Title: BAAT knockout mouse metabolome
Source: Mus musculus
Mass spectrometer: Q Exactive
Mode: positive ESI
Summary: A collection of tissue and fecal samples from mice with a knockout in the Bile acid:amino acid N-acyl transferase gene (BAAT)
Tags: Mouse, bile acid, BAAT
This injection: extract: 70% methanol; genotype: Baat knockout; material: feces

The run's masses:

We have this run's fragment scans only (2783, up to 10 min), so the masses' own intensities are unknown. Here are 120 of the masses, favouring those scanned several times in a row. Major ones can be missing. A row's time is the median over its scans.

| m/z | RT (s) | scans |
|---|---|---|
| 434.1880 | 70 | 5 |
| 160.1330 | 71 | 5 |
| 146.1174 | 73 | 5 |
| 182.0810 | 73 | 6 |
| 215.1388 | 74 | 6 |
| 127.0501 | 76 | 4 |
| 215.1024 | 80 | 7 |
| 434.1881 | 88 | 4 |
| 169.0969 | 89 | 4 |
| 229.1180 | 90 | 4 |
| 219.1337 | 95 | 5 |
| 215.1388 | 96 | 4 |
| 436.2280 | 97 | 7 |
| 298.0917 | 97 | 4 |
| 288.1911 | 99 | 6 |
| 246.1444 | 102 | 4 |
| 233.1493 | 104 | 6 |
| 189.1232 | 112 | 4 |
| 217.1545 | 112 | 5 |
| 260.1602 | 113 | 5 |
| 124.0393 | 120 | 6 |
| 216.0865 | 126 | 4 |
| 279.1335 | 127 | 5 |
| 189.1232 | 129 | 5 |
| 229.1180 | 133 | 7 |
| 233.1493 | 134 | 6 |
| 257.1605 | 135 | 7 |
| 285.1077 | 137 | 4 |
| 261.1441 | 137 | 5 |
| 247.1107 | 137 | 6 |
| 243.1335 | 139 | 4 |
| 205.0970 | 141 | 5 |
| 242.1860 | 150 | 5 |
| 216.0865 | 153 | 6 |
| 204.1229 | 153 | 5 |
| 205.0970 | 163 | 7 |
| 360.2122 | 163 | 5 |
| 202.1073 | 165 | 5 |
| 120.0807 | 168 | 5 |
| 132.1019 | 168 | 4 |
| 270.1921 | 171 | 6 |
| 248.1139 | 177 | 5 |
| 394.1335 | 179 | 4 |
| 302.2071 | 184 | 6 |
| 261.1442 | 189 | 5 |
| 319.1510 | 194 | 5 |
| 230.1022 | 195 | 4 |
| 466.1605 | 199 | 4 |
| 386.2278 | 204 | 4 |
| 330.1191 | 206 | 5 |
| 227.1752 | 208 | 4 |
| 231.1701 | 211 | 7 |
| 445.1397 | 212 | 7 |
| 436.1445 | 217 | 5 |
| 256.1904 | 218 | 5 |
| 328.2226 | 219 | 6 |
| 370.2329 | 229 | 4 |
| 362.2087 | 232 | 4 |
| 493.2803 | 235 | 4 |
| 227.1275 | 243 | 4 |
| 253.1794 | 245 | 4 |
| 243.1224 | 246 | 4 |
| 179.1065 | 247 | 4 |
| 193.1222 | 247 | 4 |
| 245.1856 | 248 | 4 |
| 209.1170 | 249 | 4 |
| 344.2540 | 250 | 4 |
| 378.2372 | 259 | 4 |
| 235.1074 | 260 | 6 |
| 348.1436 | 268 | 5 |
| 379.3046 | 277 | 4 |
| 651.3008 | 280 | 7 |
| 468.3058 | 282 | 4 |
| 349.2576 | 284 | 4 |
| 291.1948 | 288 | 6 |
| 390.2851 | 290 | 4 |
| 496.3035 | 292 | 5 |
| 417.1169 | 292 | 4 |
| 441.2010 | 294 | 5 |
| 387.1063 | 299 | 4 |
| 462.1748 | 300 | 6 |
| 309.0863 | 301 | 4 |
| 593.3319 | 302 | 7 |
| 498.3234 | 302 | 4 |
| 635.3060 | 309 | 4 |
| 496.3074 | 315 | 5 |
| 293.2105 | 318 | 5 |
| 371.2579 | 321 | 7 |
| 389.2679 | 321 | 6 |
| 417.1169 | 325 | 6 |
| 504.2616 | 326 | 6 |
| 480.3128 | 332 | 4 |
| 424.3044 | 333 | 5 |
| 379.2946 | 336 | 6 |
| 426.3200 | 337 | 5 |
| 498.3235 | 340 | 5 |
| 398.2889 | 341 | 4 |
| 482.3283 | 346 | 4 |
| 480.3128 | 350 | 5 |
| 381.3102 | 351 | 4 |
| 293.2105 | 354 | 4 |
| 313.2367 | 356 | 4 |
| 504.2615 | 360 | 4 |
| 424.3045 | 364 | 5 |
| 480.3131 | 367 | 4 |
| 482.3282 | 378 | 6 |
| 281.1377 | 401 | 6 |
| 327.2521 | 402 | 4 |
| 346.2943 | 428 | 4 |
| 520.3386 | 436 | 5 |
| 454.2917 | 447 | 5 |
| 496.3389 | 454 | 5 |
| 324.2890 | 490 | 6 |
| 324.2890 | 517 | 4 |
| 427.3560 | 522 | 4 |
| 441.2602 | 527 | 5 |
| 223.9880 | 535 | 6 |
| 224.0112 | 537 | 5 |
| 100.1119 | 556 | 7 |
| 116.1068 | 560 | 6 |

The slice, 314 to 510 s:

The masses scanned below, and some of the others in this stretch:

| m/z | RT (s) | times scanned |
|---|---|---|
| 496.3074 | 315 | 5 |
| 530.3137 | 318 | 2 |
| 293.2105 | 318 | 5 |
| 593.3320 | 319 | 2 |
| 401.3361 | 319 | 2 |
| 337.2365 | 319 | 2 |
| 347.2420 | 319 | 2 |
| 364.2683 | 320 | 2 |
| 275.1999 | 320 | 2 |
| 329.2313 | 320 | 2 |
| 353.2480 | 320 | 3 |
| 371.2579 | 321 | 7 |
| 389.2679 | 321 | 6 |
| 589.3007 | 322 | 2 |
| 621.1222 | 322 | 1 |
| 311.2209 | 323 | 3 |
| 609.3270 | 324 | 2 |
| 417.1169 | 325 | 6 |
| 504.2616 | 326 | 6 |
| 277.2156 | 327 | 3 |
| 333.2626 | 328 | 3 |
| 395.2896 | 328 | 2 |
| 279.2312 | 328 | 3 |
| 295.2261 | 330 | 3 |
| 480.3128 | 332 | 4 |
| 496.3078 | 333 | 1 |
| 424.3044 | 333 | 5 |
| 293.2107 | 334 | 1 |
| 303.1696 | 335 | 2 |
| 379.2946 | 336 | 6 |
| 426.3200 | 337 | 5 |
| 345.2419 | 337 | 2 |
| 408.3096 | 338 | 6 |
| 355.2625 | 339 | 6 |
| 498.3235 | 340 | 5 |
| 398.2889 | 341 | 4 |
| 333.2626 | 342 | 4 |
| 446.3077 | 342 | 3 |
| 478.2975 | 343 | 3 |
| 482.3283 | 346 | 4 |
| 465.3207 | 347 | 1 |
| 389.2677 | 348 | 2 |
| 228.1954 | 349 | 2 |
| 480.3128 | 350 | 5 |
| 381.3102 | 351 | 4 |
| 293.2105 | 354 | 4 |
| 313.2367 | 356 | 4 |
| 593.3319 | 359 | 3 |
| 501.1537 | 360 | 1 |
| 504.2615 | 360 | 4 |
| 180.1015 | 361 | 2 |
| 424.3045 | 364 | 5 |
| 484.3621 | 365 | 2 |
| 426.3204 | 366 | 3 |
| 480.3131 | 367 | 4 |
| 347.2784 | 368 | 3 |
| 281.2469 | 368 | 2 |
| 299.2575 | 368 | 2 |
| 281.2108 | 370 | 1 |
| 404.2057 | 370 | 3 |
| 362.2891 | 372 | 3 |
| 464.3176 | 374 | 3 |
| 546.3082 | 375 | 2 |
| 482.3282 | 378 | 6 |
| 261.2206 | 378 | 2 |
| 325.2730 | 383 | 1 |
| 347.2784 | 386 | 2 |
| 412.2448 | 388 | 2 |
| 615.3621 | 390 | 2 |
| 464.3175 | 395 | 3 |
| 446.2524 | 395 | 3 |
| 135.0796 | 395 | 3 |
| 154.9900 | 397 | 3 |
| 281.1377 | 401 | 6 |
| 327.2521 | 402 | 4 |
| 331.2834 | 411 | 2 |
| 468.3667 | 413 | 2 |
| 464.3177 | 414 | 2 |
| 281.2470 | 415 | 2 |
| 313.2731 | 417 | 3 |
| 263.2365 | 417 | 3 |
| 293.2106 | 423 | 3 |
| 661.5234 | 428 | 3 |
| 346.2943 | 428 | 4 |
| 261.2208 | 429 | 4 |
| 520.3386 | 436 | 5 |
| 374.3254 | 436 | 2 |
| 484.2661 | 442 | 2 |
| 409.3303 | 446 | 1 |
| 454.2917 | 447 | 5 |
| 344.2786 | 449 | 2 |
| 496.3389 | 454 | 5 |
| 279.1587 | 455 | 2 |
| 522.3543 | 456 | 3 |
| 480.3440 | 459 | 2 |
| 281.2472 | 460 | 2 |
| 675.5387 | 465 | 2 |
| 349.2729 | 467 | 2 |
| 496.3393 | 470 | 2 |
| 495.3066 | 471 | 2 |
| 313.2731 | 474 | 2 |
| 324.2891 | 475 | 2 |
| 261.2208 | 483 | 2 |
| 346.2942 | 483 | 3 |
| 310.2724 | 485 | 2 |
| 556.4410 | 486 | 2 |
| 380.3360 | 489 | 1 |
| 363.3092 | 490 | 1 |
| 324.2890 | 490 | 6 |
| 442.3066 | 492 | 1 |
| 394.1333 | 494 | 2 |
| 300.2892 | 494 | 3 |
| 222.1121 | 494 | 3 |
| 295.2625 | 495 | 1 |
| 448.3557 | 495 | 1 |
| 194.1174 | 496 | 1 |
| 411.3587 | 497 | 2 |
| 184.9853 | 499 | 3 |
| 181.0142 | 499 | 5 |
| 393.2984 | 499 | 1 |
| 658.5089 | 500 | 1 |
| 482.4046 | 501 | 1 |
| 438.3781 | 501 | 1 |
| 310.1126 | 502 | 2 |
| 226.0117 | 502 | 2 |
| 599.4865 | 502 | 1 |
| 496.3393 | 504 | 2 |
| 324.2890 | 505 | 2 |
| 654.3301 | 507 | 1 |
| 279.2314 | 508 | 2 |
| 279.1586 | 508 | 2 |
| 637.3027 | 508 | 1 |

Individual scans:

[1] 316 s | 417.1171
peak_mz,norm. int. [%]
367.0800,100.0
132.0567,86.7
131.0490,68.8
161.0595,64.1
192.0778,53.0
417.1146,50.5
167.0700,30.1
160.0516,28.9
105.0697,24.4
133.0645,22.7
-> Level 3: related to the [M+H]+ ion of Cleomiscosin A, COc1cc(C2Oc3c(OC)cc4ccc(=O)oc4c3OC2CO)ccc1O, with +CH2O (+30.0106 Da). Likely C21H20O9, observed as [M+H]+. The link is tentative.
Annotated peaks: 417.1146 C21H21O9+ precursor; 367.0800 C20H15O7+; 192.0778 C11H12O3+•; 167.0700 C9H11O3+; 161.0595 C10H9O2+; 160.0516 C10H8O2+•; 133.0645 C9H9O+; 132.0567 C9H8O+•; 131.0490 C9H7O+; 105.0697 C8H9+

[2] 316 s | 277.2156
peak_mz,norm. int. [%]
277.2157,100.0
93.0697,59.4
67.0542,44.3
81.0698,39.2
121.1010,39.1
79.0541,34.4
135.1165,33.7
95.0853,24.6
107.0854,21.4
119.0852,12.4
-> The ion is C18H29O2+. Likely class: Fatty Acyls.
Annotated peaks: 277.2157 C18H29O2+ precursor; 135.1165 C10H15+; 121.1010 C9H13+; 119.0852 C9H11+; 107.0854 C8H11+; 95.0853 C7H11+; 93.0697 C7H9+; 81.0698 C6H9+; 79.0541 C6H7+; 67.0542 C5H7+

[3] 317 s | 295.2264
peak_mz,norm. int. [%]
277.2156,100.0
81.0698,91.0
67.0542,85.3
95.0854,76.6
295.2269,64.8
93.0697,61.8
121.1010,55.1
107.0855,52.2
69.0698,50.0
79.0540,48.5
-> The ion is C18H31O3+.
Annotated peaks: 295.2269 C18H31O3+ precursor; 277.2156 C18H29O2+; 121.1010 C9H13+; 107.0855 C8H11+; 95.0854 C7H11+; 93.0697 C7H9+; 81.0698 C6H9+; 79.0540 C6H7+; 69.0698 C5H9+; 67.0542 C5H7+

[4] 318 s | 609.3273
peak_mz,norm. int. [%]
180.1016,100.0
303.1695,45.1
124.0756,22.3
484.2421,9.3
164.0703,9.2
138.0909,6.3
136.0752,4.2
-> Likely formula C33H44N4O7 ([M+H]+, ion C33H45N4O7+).
Annotated peaks: 484.2421 C26H34N3O6+; 303.1695 C17H23N2O3+; 180.1016 C10H14NO2+; 164.0703 C9H10NO2+; 138.0909 C8H12NO+; 136.0752 C8H10NO+; 124.0756 C7H10NO+

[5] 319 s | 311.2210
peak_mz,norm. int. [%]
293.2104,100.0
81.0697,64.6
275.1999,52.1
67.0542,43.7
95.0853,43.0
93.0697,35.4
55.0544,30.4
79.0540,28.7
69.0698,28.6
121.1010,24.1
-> The ion is C18H31O4+.
Annotated peaks: 293.2104 C18H29O3+; 275.1999 C18H27O2+; 121.1010 C9H13+; 95.0853 C7H11+; 93.0697 C7H9+; 81.0697 C6H9+; 79.0540 C6H7+; 69.0698 C5H9+; 67.0542 C5H7+; 55.0544 C4H7+

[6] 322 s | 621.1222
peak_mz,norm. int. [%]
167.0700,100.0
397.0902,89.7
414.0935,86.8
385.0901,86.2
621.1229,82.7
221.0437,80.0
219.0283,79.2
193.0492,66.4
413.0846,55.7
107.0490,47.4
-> Ion formula probably C31H25O14+.
Annotated peaks: 621.1229 C31H25O14+ precursor; 414.0935 C21H18O9+•; 413.0846 C21H17O9+; 397.0902 C21H17O8+; 385.0901 C20H17O8+; 221.0437 C11H9O5+; 219.0283 C11H7O5+; 193.0492 C10H9O4+; 167.0700 C9H11O3+; 107.0490 C7H7O+

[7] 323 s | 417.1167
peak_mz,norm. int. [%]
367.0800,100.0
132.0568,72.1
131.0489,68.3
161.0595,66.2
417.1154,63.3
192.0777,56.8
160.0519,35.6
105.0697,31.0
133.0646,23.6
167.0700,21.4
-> Low-mass fragments fit 105.0697 C8H9+.

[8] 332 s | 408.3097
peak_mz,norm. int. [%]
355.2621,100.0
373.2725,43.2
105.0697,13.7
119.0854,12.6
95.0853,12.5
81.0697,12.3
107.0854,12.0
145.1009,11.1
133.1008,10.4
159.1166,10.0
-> The ion is C24H42NO4+. Likely class: Steroids and steroid derivatives.
Annotated peaks: 373.2725 C24H37O3+; 355.2621 C24H35O2+; 159.1166 C12H15+; 145.1009 C11H13+; 133.1008 C10H13+; 119.0854 C9H11+; 107.0854 C8H11+; 105.0697 C8H9+; 95.0853 C7H11+; 81.0697 C6H9+

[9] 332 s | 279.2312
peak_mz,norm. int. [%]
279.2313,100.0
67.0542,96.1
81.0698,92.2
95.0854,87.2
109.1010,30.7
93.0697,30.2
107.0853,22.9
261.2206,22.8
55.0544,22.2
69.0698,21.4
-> The ion is C18H31O2+.
Annotated peaks: 279.2313 C18H31O2+ precursor; 261.2206 C18H29O+; 109.1010 C8H13+; 107.0853 C8H11+; 95.0854 C7H11+; 93.0697 C7H9+; 81.0698 C6H9+; 69.0698 C5H9+; 67.0542 C5H7+; 55.0544 C4H7+

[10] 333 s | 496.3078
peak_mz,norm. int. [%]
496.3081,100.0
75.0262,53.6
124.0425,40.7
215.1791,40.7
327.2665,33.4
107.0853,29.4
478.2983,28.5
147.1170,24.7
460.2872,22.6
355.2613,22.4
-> The ion is C27H46NO5S+.
Annotated peaks: 496.3081 C27H46NO5S+ precursor; 478.2983 C27H44NO4S+; 460.2872 C27H42NO3S+; 355.2613 C24H35O2+; 327.2665 C23H35O+; 215.1791 C16H23+; 147.1170 C11H15+; 124.0425 C3H10NO2S+; 107.0853 C8H11+; 75.0262 C3H7S+

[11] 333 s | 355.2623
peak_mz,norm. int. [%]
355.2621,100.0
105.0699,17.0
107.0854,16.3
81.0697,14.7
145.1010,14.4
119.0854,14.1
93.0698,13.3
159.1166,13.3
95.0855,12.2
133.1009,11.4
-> The ion is C24H35O2+. Likely class: Steroids and steroid derivatives. May be an in-source fragment.
Annotated peaks: 355.2621 C24H35O2+ precursor; 159.1166 C12H15+; 145.1010 C11H13+; 133.1009 C10H13+; 119.0854 C9H11+; 107.0854 C8H11+; 105.0699 C8H9+; 95.0855 C7H11+; 93.0698 C7H9+; 81.0697 C6H9+

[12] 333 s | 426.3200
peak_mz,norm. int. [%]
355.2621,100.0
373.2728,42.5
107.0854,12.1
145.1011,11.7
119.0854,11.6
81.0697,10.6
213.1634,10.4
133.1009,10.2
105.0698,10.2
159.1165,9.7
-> [M+NH4]+ of cholic acid (C24H40O5); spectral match. CC(CCC(=O)O)C1CCC2C3C(O)CC4CC(O)CCC4(C)C3CC(O)C12C.
Annotated peaks: 373.2728 C24H37O3+; 355.2621 C24H35O2+; 213.1634 C16H21+; 159.1165 C12H15+; 145.1011 C11H13+; 133.1009 C10H13+; 119.0854 C9H11+; 107.0854 C8H11+; 105.0698 C8H9+; 81.0697 C6H9+

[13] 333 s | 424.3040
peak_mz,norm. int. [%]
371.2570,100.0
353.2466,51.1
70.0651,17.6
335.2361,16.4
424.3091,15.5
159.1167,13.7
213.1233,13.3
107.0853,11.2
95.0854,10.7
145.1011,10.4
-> The ion is C24H42NO5+. Likely class: Steroids and steroid derivatives.
Annotated peaks: 424.3091 C24H42NO5+ precursor; 371.2570 C24H35O3+; 353.2466 C24H33O2+; 335.2361 C24H31O+; 159.1167 C12H15+; 145.1011 C11H13+; 107.0853 C8H11+; 95.0854 C7H11+

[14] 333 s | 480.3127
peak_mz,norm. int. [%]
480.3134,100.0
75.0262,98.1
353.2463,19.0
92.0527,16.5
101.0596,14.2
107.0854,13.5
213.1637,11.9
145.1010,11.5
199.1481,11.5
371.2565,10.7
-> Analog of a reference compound (CSCCNC1CCC2(C)C(C1)CC(O)C1C2CC(O)C2(C)C(C(C)CCC(=O)O)CCC12); mass difference -2.0157, -H2. That gives C27H45NO4S ([M+H]+). Reads as two fewer hydrogens (one more ring or double bond). The scaffold is a hypothesis.
Annotated peaks: 480.3134 C27H46NO4S+ precursor; 353.2463 C24H33O2+; 213.1637 C16H21+; 199.1481 C15H19+; 145.1010 C11H13+; 107.0854 C8H11+; 92.0527 C3H10NS+; 75.0262 C3H7S+

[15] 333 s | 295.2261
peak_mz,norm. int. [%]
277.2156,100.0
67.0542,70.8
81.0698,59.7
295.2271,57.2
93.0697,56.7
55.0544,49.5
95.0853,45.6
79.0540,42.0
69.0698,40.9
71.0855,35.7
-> The ion is C18H31O3+.
Annotated peaks: 295.2271 C18H31O3+ precursor; 277.2156 C18H29O2+; 95.0853 C7H11+; 93.0697 C7H9+; 81.0698 C6H9+; 79.0540 C6H7+; 71.0855 C5H11+; 69.0698 C5H9+; 67.0542 C5H7+; 55.0544 C4H7+

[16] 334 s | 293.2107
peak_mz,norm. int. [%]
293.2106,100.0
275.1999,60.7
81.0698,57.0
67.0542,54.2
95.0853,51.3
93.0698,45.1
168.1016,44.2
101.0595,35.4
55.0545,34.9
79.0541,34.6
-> The ion is C18H29O3+. Likely class: Fatty Acyls. May be an in-source fragment.
Annotated peaks: 293.2106 C18H29O3+ precursor; 275.1999 C18H27O2+; 101.0595 C5H9O2+; 95.0853 C7H11+; 93.0698 C7H9+; 81.0698 C6H9+; 79.0541 C6H7+; 67.0542 C5H7+; 55.0545 C4H7+

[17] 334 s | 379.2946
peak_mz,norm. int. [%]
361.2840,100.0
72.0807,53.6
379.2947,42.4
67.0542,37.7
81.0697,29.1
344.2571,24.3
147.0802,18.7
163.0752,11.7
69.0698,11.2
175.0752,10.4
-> Likely formula C22H38N2O3 ([M+H]+, ion C22H39N2O3+).
Annotated peaks: 379.2947 C22H39N2O3+ precursor; 361.2840 C22H37N2O2+; 344.2571 C22H34NO2+; 175.0752 C11H11O2+; 163.0752 C10H11O2+; 147.0802 C10H11O+; 81.0697 C6H9+; 72.0807 C4H10N+; 69.0698 C5H9+; 67.0542 C5H7+

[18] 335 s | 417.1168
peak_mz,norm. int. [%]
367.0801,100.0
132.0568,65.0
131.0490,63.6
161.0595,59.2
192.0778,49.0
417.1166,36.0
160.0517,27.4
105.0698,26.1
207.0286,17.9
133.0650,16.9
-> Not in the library, but it fragments like Cleomiscosin A (COc1cc(C2Oc3c(OC)cc4ccc(=O)oc4c3OC2CO)ccc1O) offset by +30.0106 = +CH2O. So [M+H]+ of C21H20O9. The scaffold is a hypothesis.
Annotated peaks: 417.1166 C21H21O9+ precursor; 367.0801 C20H15O7+; 207.0286 C10H7O5+; 192.0778 C11H12O3+•; 161.0595 C10H9O2+; 160.0517 C10H8O2+•; 133.0650 C9H9O+; 132.0568 C9H8O+•; 131.0490 C9H7O+; 105.0698 C8H9+

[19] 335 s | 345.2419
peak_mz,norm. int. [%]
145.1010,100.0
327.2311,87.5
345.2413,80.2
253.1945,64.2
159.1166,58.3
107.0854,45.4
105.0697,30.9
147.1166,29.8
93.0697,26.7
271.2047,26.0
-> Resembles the [M+H-H2O]+ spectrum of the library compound (CC1(C(=O)O)CCCC2(C)C1CCC13CC(CCC21)C1(CO)OC31, m/z 317.2111); the precursor differs by +C2H4. That gives C22H33O3+. The formula is firmer than the structure.
Annotated peaks: 345.2413 C22H33O3+ precursor; 327.2311 C22H31O2+; 271.2047 C19H27O+; 253.1945 C19H25+; 159.1166 C12H15+; 147.1166 C11H15+; 145.1010 C11H13+; 107.0854 C8H11+; 105.0697 C8H9+; 93.0697 C7H9+

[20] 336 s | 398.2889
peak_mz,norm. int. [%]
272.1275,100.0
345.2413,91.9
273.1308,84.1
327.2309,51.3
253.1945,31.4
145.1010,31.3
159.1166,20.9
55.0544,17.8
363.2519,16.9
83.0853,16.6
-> Likely formula C22H36O5 ([M+NH4]+, ion C22H40NO5+). Likely class: Steroids and steroid derivatives.
Possible structures for C22H36O5 [M+NH4]+ (probability): Bisnorcholic acid, CC(C(=O)O)C1CCC2C3C(O)CC4CC(O)CCC4(C)C3CC(O)C12C, p=0.40; Dinoravicholic acid, CC(C(=O)O)C1C(O)CC2C3C(O)CC4CC(O)CCC4(C)C3CCC21C, p=0.08; Dinorhyocholic acid, CC(C(=O)O)C1CCC2C3C(O)C(O)C4CC(O)CCC4(C)C3CCC12C, p=0.05; something else, p=0.47
Annotated peaks: 363.2519 C22H35O4+; 345.2413 C22H33O3+; 327.2309 C22H31O2+; 253.1945 C19H25+; 159.1166 C12H15+; 145.1010 C11H13+; 83.0853 C6H11+; 55.0544 C4H7+

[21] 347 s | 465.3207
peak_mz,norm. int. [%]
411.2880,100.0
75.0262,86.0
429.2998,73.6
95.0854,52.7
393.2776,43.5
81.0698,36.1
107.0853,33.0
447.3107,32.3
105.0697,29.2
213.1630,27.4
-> The ion is C27H45O6+. Likely class: Steroids and steroid derivatives.
Annotated peaks: 447.3107 C27H43O5+; 429.2998 C27H41O4+; 411.2880 C27H39O3+; 393.2776 C27H37O2+; 213.1630 C16H21+; 107.0853 C8H11+; 105.0697 C8H9+; 95.0854 C7H11+; 81.0698 C6H9+

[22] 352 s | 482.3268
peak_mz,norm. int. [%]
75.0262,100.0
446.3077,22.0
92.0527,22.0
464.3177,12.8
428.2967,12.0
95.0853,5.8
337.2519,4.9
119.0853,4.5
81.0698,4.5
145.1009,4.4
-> Level 3: C27H47NO4S | [M+H]+ | CSCCNC1CCC2(C)C(C1)CC(O)C1C2CC(O)C2(C)C(C(C)CCC(=O)O)CCC12 or isomer.
Annotated peaks: 464.3177 C27H46NO3S+; 446.3077 C27H44NO2S+; 337.2519 C24H33O+; 145.1009 C11H13+; 119.0853 C9H11+; 95.0853 C7H11+; 92.0527 C3H10NS+; 81.0698 C6H9+; 75.0262 C3H7S+

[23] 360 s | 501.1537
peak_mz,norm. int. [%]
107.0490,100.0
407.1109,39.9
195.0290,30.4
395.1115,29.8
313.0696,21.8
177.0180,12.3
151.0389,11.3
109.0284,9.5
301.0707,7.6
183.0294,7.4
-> Likely formula C29H24O8 ([M+H]+, ion C29H25O8+).
Possible structures for C29H24O8 [M+H]+ (probability): gericudranin D, O=C1c2c(O)c(Cc3ccc(O)cc3)c(O)c(Cc3ccc(O)cc3)c2OC(c2ccc(O)cc2)C1O, p=0.13; something else, p=0.87
Annotated peaks: 407.1109 C23H19O7+; 395.1115 C22H19O7+; 313.0696 C17H13O6+; 301.0707 C16H13O6+; 195.0290 C9H7O5+; 183.0294 C8H7O5+; 177.0180 C9H5O4+; 151.0389 C8H7O3+; 109.0284 C6H5O2+; 107.0490 C7H7O+

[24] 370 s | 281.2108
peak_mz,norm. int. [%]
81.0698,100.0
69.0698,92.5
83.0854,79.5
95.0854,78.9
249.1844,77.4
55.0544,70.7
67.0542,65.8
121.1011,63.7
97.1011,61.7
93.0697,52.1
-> A weak lead: FA 16:2;O2 methyl ester, C17H30O4, [M+H-H2O]+.
Annotated peaks: 249.1844 C16H25O2+; 121.1011 C9H13+; 97.1011 C7H13+; 95.0854 C7H11+; 93.0697 C7H9+; 83.0854 C6H11+; 81.0698 C6H9+; 69.0698 C5H9+; 67.0542 C5H7+; 55.0544 C4H7+

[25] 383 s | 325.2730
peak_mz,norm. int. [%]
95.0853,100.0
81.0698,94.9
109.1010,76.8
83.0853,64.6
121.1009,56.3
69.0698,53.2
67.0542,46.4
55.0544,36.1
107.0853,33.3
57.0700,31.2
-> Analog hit: 8-hydroxy-8-(3-octyloxiran-2-yl)octanoic acid | CCCCCCCCC1OC1C(O)CCCCCCC(=O)O | [M+H-H2O]+ | delta +28.0313 | +C2H4. That gives C20H37O3+. Likely change: C2H4 more (chain two carbons longer, or two methyls). Treat the relationship as a lead only.
Annotated peaks: 121.1009 C9H13+; 109.1010 C8H13+; 107.0853 C8H11+; 95.0853 C7H11+; 83.0853 C6H11+; 81.0698 C6H9+; 69.0698 C5H9+; 67.0542 C5H7+; 57.0700 C4H9+; 55.0544 C4H7+

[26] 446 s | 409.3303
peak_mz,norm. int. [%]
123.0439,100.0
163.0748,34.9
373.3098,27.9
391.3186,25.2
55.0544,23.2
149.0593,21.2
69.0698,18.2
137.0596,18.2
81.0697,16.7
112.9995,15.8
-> Likely formula C25H44O4 ([M+H]+, ion C25H45O4+). Likely class: Fatty Acyls.
Annotated peaks: 391.3186 C25H43O3+; 373.3098 C25H41O2+; 163.0748 C10H11O2+; 149.0593 C9H9O2+; 137.0596 C8H9O2+; 123.0439 C7H7O2+; 81.0697 C6H9+; 69.0698 C5H9+; 55.0544 C4H7+

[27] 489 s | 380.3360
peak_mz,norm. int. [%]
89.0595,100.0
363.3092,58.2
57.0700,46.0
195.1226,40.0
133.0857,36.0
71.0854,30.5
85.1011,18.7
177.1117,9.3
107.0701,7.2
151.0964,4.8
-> Likely 3,6,9,12-Tetraoxatetracosan-1-ol, CCCCCCCCCCCCOCCOCCOCCOCCO or a close isomer (C20H42O5, [M+NH4]+). Likely class: Organooxygen compounds.
Annotated peaks: 363.3092 C20H43O5+; 195.1226 C8H19O5+; 151.0964 C6H15O4+; 107.0701 C4H11O3+; 85.1011 C6H13+; 71.0854 C5H11+; 57.0700 C4H9+

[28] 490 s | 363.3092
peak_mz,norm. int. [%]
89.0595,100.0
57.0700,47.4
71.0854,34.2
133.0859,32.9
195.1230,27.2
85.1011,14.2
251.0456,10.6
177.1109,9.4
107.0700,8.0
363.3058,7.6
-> Comes out with scan 27, and the two masses fit one molecule, C20H42O5, as [M+NH4]+ there and [M+H]+ here. Tentative: 3,6,9,12-Tetraoxatetracosan-1-ol (C20H42O5, [M+H]+), CCCCCCCCCCCCOCCOCCOCCOCCO, or a close isomer. Chain isomers are possible.
Annotated peaks: 363.3058 C20H43O5+ precursor; 195.1230 C8H19O5+; 107.0700 C4H11O3+; 85.1011 C6H13+; 71.0854 C5H11+; 57.0700 C4H9+

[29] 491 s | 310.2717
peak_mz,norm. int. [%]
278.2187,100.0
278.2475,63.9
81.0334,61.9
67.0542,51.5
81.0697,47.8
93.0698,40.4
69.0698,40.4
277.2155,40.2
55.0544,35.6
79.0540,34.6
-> Low-mass fragments fit 93.0698 C7H9+, 81.0697 C6H9+, 81.0334 C5H5O+, 79.0540 C6H7+, 69.0698 C5H9+, 67.0542 C5H7+, 55.0544 C4H7+.

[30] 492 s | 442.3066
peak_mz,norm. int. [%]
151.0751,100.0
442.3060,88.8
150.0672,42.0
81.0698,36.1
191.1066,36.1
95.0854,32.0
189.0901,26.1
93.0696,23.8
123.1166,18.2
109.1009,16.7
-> Candidate ion formulas, none certain: C26H40N3O3+ 0.57. The first would be C26H39N3O3 as [M+H]+. Under C26H40N3O3+: fragment formulas: 191.1066 C12H15O2+, 189.0901 C12H13O2+, 151.0751 C9H11O2+, 123.1166 C9H15+, 109.1009 C8H13+, 95.0854 C7H11+, 93.0696 C7H9+, 81.0698 C6H9+.

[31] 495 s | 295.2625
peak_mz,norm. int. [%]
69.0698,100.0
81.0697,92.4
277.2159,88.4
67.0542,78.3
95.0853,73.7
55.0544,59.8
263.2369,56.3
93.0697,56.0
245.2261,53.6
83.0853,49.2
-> A weak lead: FA 18:1;O methyl ester, C19H36O3, [M+H-H2O]+.
Annotated peaks: 263.2369 C18H31O+; 245.2261 C18H29+; 95.0853 C7H11+; 93.0697 C7H9+; 83.0853 C6H11+; 81.0697 C6H9+; 69.0698 C5H9+; 67.0542 C5H7+; 55.0544 C4H7+

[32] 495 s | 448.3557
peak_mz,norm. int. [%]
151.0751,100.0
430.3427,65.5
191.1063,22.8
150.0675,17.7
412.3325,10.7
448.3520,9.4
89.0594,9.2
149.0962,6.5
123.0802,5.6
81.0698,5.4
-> Low-mass fragments fit 149.0962 C10H13O+, 123.0802 C8H11O+, 89.0594 C4H9O2+, 81.0698 C6H9+.

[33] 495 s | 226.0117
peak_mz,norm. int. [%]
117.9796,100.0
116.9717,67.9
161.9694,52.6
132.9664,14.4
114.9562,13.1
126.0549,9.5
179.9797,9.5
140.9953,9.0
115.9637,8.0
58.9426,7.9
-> Reads as inorganic or metal-containing ion.

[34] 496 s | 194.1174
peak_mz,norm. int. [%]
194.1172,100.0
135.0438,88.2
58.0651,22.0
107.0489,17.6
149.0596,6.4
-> Tentatively (4-carboxyphenyl)methyl-trimethylazanium, C[N+](C)(C)Cc1ccc(C(=O)O)cc1 (C11H16NO2, [M]+).
Possible structures for C11H16NO2 [M]+ (probability): (4-carboxyphenyl)methyl-trimethylazanium, C[N+](C)(C)Cc1ccc(C(=O)O)cc1, p=0.58; (3-carboxyphenyl)methyl-trimethylazanium, C[N+](C)(C)Cc1cccc(C(=O)O)c1, p=0.06; something else, p=0.36
Annotated peaks: 194.1172 C11H16NO2+ precursor; 149.0596 C9H9O2+; 135.0438 C8H7O2+; 107.0489 C7H7O+; 58.0651 C3H8N+

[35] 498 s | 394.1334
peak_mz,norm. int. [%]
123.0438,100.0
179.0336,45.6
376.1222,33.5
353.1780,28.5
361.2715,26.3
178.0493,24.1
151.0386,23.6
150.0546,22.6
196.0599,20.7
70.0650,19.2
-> The ion is C15H24NO11+.
Annotated peaks: 376.1222 C15H22NO10+; 196.0599 C9H10NO4+; 179.0336 C9H7O4+; 178.0493 C9H8NO3+; 151.0386 C8H7O3+; 150.0546 C8H8NO2+; 123.0438 C7H7O2+; 70.0650 C4H8N+

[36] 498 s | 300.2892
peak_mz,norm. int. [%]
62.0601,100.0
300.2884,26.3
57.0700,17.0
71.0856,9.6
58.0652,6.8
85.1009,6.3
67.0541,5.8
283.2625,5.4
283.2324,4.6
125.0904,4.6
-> [M+H]+ of Palmitoylethanolamide (C18H37NO2); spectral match. CCCCCCCCCCCCCCCC(=O)NCCO In shorthand, NAE 16:0. Chain isomers are possible.
Annotated peaks: 300.2884 C18H38NO2+ precursor; 283.2625 C18H35O2+; 85.1009 C6H13+; 71.0856 C5H11+; 67.0541 C5H7+; 62.0601 C2H8NO+; 57.0700 C4H9+

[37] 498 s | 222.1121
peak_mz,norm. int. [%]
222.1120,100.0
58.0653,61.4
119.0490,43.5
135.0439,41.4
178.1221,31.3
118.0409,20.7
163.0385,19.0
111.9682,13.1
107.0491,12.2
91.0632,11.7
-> The ion is C12H16NO3+.
Annotated peaks: 222.1120 C12H16NO3+ precursor; 178.1221 C11H16NO+; 163.0385 C9H7O3+; 135.0439 C8H7O2+; 119.0490 C8H7O+; 118.0409 C8H6O+•; 107.0491 C7H7O+; 58.0653 C3H8N+

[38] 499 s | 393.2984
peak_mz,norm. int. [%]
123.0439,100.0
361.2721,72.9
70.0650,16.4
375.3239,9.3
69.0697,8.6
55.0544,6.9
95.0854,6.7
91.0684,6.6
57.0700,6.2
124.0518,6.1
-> Losses from the precursor: CH4O to 361.2721. Low-mass fragments fit 123.0439 C7H7O2+, 95.0854 C7H11+, 70.0650 C4H8N+, 69.0697 C5H9+, 57.0700 C4H9+, 55.0544 C4H7+.

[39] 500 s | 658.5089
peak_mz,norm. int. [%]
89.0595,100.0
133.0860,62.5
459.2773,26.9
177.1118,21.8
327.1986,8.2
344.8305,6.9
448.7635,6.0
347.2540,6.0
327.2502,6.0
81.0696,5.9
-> Likely formula C33H68O11 ([M+NH4]+, ion C33H72NO11+). Likely class: Organooxygen compounds.
Possible structures for C33H68O11 [M+NH4]+ (probability): C13-Alcohol-10-ethoxylate, CCCCCCCCCCCCCOCCOCCOCCOCCOCCOCCOCCOCCOCCOCCO, p=0.23; CCCCCCCCCCCC(C)OCCOCCOCCOCCOCCOCCOCCOCCOCCOCCO, p=0.20; CC(C)CCCCCCCCCCOCCOCCOCCOCCOCCOCCOCCOCCOCCOCCO, p=0.05; something else, p=0.52
Annotated peaks: 177.1118 C8H17O4+; 133.0860 C6H13O3+; 89.0595 C4H9O2+; 81.0696 C6H9+

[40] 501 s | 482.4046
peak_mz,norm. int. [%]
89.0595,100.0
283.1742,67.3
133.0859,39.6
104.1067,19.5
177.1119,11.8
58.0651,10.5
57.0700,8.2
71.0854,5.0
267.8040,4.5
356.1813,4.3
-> Likely formula C25H52O7 ([M+NH4]+, ion C25H56NO7+).
Possible structures for C25H52O7 [M+NH4]+ (probability): CCCCCCCCCCCCCOCCOCCOCCOCCOCCOCCO, p=0.12; CCCCCCCCCCCC(C)OCCOCCOCCOCCOCCOCCO (in silico), p=0.06; CCCCCCCC(CCCCC)OCCOCCOCCOCCOCCOCCO, p=0.04; something else, p=0.78
Annotated peaks: 283.1742 C12H27O7+; 71.0854 C5H11+; 57.0700 C4H9+

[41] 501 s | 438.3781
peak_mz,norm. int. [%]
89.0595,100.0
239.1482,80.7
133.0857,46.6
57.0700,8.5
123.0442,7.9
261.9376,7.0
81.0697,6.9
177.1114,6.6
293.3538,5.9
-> Likely formula C23H48O6 ([M+NH4]+, ion C23H52NO6+). Likely class: Organooxygen compounds.
Possible structures for C23H48O6 [M+NH4]+ (probability): 2-[2-[2-[2-(2-tridecoxyethoxy)ethoxy]ethoxy]ethoxy]ethanol, CCCCCCCCCCCCCOCCOCCOCCOCCOCCO, p=0.13; CCCCCCCCCCCC(C)OCCOCCOCCOCCOCCO (in silico), p=0.08; CCCCCCCC(CCCCC)OCCOCCOCCOCCOCCO, p=0.03; something else, p=0.76
Annotated peaks: 239.1482 C10H23O6+; 123.0442 C7H7O2+; 81.0697 C6H9+; 57.0700 C4H9+

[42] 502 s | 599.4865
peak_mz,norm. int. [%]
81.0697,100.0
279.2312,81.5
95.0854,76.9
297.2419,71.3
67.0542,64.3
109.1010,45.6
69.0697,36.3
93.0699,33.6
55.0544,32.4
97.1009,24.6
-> Ion formula probably C35H67O7+.
Annotated peaks: 297.2419 C18H33O3+; 279.2312 C18H31O2+; 109.1010 C8H13+; 97.1009 C7H13+; 95.0854 C7H11+; 93.0699 C7H9+; 81.0697 C6H9+; 69.0697 C5H9+; 67.0542 C5H7+; 55.0544 C4H7+

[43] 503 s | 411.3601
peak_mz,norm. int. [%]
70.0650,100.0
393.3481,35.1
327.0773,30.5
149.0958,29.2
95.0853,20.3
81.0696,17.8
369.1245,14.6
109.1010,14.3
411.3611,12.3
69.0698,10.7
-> Low-mass fragments fit 149.0958 C10H13O+, 109.1010 C8H13+, 95.0853 C7H11+, 81.0696 C6H9+, 70.0650 C4H8N+, 69.0698 C5H9+.

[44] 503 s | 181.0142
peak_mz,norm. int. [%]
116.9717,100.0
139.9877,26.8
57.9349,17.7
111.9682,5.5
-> Reads as inorganic or metal-containing ion.

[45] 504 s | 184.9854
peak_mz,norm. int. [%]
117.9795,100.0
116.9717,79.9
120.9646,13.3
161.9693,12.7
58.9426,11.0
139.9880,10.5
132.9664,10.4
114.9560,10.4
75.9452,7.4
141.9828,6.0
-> Reads as inorganic or metal-containing ion.

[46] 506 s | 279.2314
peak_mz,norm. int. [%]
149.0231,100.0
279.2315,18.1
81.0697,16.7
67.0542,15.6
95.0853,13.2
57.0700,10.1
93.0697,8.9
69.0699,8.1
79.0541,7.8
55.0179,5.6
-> The ion is C18H31O2+. Some main peaks are unassigned, so the spectrum may be mixed.

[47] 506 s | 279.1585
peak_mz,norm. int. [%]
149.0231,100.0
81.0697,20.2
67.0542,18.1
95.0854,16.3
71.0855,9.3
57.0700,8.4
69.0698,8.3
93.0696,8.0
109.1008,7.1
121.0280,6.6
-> [M+H]+ of C16H22O4; a weak lead is Dibutyl phthalate, CCCCOC(=O)c1ccccc1C(=O)OCCCC or something close to it. Likely class: Benzene and substituted derivatives.
Annotated peaks: 149.0231 C8H5O3+; 121.0280 C7H5O2+; 109.1008 C8H13+; 95.0854 C7H11+; 93.0696 C7H9+; 81.0697 C6H9+; 71.0855 C5H11+; 69.0698 C5H9+; 67.0542 C5H7+; 57.0700 C4H9+

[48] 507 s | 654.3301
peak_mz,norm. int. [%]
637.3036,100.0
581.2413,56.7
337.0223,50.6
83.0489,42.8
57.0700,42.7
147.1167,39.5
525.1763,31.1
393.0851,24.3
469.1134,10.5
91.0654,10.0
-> Tentatively CC(C)(C)c1ccc(OP2(=O)OCC3(CO2)COP(=O)(Oc2ccc(C(C)(C)C)cc2C(C)(C)C)OC3)c(C(C)(C)C)c1 (C33H50O8P2, [M+NH4]+).
Possible structures for C33H50O8P2 [M+NH4]+ (probability): CC(C)(C)c1ccc(OP2(=O)OCC3(CO2)COP(=O)(Oc2ccc(C(C)(C)C)cc2C(C)(C)C)OC3)c(C(C)(C)C)c1, p=0.51; something else, p=0.49
Annotated peaks: 637.3036 C33H51O8P2+; 581.2413 C29H43O8P2+; 393.0851 C15H23O8P2+; 337.0223 C11H15O8P2+; 147.1167 C11H15+; 83.0489 C5H7O+; 57.0700 C4H9+

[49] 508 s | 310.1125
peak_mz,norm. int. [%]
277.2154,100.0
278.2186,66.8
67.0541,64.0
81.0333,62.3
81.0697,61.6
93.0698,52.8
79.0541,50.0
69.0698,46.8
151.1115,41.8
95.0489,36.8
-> The ion is C11H20NO9+. A better scan would help confirm this.
Annotated peaks: 151.1115 C10H15O+; 95.0489 C6H7O+; 93.0698 C7H9+; 81.0697 C6H9+; 81.0333 C5H5O+; 79.0541 C6H7+; 69.0698 C5H9+; 67.0541 C5H7+

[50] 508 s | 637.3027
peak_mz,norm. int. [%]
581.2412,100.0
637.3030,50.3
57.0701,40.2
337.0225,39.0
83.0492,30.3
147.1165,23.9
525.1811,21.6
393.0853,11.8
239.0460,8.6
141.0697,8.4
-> Appears at about the same time as scan 48, and together they fit one molecule, C33H50O8P2, as [M+NH4]+ there and [M+H]+ here. So this ion is probably C33H51O8P2+.
Annotated peaks: 637.3030 C33H51O8P2+ precursor; 581.2412 C29H43O8P2+; 525.1811 C25H35O8P2+; 393.0853 C15H23O8P2+; 337.0225 C11H15O8P2+; 239.0460 C11H12O4P+; 147.1165 C11H15+; 141.0697 C11H9+; 83.0492 C5H7O+; 57.0701 C4H9+

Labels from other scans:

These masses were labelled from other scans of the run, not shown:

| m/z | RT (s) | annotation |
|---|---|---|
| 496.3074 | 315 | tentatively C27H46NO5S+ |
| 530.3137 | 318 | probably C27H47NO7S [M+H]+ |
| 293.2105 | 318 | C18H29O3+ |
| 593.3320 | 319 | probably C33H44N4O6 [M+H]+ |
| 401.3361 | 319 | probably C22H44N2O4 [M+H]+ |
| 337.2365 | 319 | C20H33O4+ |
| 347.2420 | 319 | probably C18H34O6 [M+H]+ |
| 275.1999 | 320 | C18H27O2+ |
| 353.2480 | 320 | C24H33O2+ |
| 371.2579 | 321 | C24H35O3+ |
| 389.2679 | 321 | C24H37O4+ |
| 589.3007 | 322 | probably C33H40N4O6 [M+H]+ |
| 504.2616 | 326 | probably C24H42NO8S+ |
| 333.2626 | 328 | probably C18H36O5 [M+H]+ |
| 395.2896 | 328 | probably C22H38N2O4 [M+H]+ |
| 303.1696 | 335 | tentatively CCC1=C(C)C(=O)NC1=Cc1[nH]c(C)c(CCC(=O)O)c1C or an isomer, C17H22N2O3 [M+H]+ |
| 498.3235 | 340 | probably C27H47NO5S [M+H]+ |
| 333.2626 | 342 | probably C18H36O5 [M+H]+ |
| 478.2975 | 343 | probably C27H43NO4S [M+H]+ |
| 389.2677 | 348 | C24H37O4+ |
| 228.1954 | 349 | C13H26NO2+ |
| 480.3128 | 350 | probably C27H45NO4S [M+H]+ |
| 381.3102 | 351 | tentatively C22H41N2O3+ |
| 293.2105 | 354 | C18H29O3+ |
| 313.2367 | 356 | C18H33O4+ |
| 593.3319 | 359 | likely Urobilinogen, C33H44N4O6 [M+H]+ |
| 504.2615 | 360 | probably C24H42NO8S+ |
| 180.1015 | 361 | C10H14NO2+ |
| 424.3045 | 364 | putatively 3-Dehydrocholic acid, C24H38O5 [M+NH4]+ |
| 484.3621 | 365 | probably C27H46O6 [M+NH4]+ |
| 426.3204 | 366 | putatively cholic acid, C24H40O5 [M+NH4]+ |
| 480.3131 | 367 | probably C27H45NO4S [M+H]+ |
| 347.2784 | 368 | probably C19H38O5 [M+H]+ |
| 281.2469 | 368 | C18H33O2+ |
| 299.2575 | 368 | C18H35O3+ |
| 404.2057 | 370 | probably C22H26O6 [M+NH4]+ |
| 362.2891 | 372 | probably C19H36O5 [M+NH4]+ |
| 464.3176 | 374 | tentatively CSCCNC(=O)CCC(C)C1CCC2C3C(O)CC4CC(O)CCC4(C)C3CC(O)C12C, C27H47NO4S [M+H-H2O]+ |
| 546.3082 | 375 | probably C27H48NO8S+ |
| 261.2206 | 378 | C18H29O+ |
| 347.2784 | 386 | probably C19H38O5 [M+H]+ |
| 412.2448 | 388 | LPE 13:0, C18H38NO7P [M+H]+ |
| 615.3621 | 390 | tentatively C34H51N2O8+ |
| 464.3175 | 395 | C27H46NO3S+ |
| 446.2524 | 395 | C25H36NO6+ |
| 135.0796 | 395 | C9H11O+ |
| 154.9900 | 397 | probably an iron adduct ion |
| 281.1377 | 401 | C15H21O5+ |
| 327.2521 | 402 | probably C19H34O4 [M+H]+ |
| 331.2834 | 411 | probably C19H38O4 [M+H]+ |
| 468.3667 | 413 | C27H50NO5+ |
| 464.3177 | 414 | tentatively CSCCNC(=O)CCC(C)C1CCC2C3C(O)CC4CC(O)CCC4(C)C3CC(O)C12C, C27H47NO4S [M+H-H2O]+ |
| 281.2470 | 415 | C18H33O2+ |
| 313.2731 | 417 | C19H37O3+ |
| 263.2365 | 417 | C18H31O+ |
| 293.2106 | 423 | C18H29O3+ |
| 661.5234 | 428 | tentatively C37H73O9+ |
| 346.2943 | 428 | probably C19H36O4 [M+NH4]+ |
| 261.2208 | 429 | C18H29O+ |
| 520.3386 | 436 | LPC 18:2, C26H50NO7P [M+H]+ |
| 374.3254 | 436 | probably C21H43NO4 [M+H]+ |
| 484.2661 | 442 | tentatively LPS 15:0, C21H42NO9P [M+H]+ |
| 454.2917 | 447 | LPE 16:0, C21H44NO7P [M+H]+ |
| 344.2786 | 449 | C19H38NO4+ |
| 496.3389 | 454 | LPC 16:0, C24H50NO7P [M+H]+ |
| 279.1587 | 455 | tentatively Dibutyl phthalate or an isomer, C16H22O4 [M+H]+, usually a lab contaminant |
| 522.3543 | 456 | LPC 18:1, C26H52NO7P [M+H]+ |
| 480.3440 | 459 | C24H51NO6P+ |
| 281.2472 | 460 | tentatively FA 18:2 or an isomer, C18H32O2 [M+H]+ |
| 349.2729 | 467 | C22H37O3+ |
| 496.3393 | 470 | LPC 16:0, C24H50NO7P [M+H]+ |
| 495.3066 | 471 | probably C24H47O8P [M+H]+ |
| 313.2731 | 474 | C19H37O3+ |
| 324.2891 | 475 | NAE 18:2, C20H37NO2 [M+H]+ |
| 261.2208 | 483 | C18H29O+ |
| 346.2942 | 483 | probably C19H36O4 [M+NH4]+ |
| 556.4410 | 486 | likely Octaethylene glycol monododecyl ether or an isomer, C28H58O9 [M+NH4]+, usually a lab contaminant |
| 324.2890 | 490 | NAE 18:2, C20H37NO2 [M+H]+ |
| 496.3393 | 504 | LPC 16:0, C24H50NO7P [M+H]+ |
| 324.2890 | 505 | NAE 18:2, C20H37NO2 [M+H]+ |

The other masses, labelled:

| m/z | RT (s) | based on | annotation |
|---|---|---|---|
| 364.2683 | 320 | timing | probably [M+NH4]+ of the molecule that gives 347.2420 (C18H34O6) |
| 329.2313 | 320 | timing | probably [M+H-H2O]+ of the molecule that gives 347.2420 (C18H34O6) |
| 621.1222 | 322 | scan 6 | tentatively C31H25O14+ |
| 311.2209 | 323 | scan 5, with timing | probably [M+H-2H2O]+ of the molecule that gives 347.2420 (C18H34O6) |
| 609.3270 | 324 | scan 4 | probably C33H44N4O7 [M+H]+ |
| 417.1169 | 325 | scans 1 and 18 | probably C21H20O9 [M+H]+ |
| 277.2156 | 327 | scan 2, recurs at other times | C18H29O2+ (perhaps background, or a peak's tail) |
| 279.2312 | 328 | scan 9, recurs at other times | C18H31O2+ (perhaps background, or a peak's tail) |
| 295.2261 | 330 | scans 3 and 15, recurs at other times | C18H31O3+ (perhaps background, or a peak's tail) |
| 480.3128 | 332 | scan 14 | probably C27H45NO4S [M+H]+ |
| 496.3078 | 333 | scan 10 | C27H46NO5S+ |
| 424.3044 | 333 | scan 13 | C24H42NO5+ |
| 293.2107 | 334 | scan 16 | C18H29O3+ |
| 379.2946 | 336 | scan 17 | probably C22H38N2O3 [M+H]+ |
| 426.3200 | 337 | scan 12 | putatively cholic acid, C24H40O5 [M+NH4]+ |
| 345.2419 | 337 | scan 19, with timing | probably [M+H-2H2O]+ of the molecule that gives 398.2889 (C22H36O5) |
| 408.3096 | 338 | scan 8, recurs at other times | C24H42NO4+ (perhaps background, or a peak's tail) |
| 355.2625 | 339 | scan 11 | C24H35O2+ |
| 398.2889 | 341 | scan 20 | probably C22H36O5 [M+NH4]+ |
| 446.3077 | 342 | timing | probably [M+H-2H2O]+ of the molecule that gives 482.3283 (C27H47NO4S) |
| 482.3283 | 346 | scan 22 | tentatively CSCCNC1CCC2(C)C(C1)CC(O)C1C2CC(O)C2(C)C(C(C)CCC(=O)O)CCC12 or an isomer, C27H47NO4S [M+H]+ |
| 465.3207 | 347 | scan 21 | C27H45O6+ |
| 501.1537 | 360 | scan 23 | probably C29H24O8 [M+H]+ |
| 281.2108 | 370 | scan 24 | tentatively FA 16:2;O2 methyl ester, C17H30O4 [M+H-H2O]+ |
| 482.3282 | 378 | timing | probably [M+H]+ of the molecule that gives 464.3176 (C27H47NO4S) |
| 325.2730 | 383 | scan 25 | C20H37O3+ |
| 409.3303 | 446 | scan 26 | probably C25H44O4 [M+H]+ |
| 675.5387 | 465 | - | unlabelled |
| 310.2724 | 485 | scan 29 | unlabelled |
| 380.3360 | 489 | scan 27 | likely 3,6,9,12-Tetraoxatetracosan-1-ol or an isomer, C20H42O5 [M+NH4]+, usually a lab contaminant |
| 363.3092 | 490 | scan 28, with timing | probably [M+H]+ of the molecule that gives 380.3360 (likely 3,6,9,12-Tetraoxatetracosan-1-ol or an isomer), usually a lab contaminant |
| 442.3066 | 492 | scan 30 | unlabelled |
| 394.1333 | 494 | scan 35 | C15H24NO11+ |
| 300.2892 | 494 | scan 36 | putatively Palmitoylethanolamide or an isomer, C18H37NO2 [M+H]+ |
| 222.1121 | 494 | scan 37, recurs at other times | C12H16NO3+ (perhaps background, or a peak's tail) |
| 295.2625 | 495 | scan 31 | tentatively FA 18:1;O methyl ester, C19H36O3 [M+H-H2O]+ |
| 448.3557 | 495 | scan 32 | unlabelled |
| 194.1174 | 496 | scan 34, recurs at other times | tentatively (4-carboxyphenyl)methyl-trimethylazanium, C11H16NO2 [M]+, usually a lab contaminant (perhaps background, or a peak's tail) |
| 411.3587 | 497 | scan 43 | unlabelled |
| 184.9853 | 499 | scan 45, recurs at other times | probably an inorganic or metal-containing ion (perhaps background, or a peak's tail) |
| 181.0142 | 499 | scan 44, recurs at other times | probably an inorganic or metal-containing ion (perhaps background, or a peak's tail) |
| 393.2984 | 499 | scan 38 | unlabelled |
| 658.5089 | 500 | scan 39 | probably C33H68O11 [M+NH4]+ |
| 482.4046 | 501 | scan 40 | probably C25H52O7 [M+NH4]+ |
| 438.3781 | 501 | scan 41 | probably C23H48O6 [M+NH4]+ |
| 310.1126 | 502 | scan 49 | probably C11H20NO9+ |
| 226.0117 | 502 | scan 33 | probably an inorganic or metal-containing ion |
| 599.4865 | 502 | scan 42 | tentatively C35H67O7+ |
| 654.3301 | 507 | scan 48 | tentatively CC(C)(C)c1ccc(OP2(=O)OCC3(CO2)COP(=O)(Oc2ccc(C(C)(C)C)cc2C(C)(C)C)OC3)c(C(C)(C)C)c1, C33H50O8P2 [M+NH4]+, usually a lab contaminant |
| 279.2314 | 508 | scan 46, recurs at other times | probably C18H31O2+ (the spectrum may be mixed) (perhaps background, or a peak's tail) |
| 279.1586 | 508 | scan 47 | tentatively Dibutyl phthalate or an isomer, C16H22O4 [M+H]+, usually a lab contaminant |
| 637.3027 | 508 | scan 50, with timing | probably [M+H]+ of the molecule that gives 654.3301 (C33H50O8P2), usually a lab contaminant |

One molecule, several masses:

- At 319 s, 4 masses probably come from one molecule, C18H34O6: 347.2420 [M+H]+, 364.2683 [M+NH4]+, 329.2313 [M+H-H2O]+ and 311.2209 [M+H-2H2O]+.
- At 341 s, 2 masses probably come from one molecule, C22H36O5: 398.2889 [M+NH4]+ and 345.2419 [M+H-2H2O]+.
- At 346 s, 2 masses probably come from one molecule, tentatively CSCCNC1CCC2(C)C(C1)CC(O)C1C2CC(O)C2(C)C(C(C)CCC(=O)O)CCC12 or an isomer (C27H47NO4S): 482.3283 [M+H]+ and 446.3077 [M+H-2H2O]+.
- At 374 s, 2 masses probably come from one molecule, tentatively CSCCNC(=O)CCC(C)C1CCC2C3C(O)CC4CC(O)CCC4(C)C3CC(O)C12C (C27H47NO4S): 464.3176 [M+H-H2O]+ and 482.3282 [M+H]+.
- At 489 s, 2 masses probably come from one molecule, likely 3,6,9,12-Tetraoxatetracosan-1-ol or an isomer (C20H42O5), usually a lab contaminant: 380.3360 [M+NH4]+ and 363.3092 [M+H]+.
- At 507 s, 2 masses probably come from one molecule, tentatively CC(C)(C)c1ccc(OP2(=O)OCC3(CO2)COP(=O)(Oc2ccc(C(C)(C)C)cc2C(C)(C)C)OC3)c(C(C)(C)C)c1 (C33H50O8P2), usually a lab contaminant: 654.3301 [M+NH4]+ and 637.3027 [M+H]+.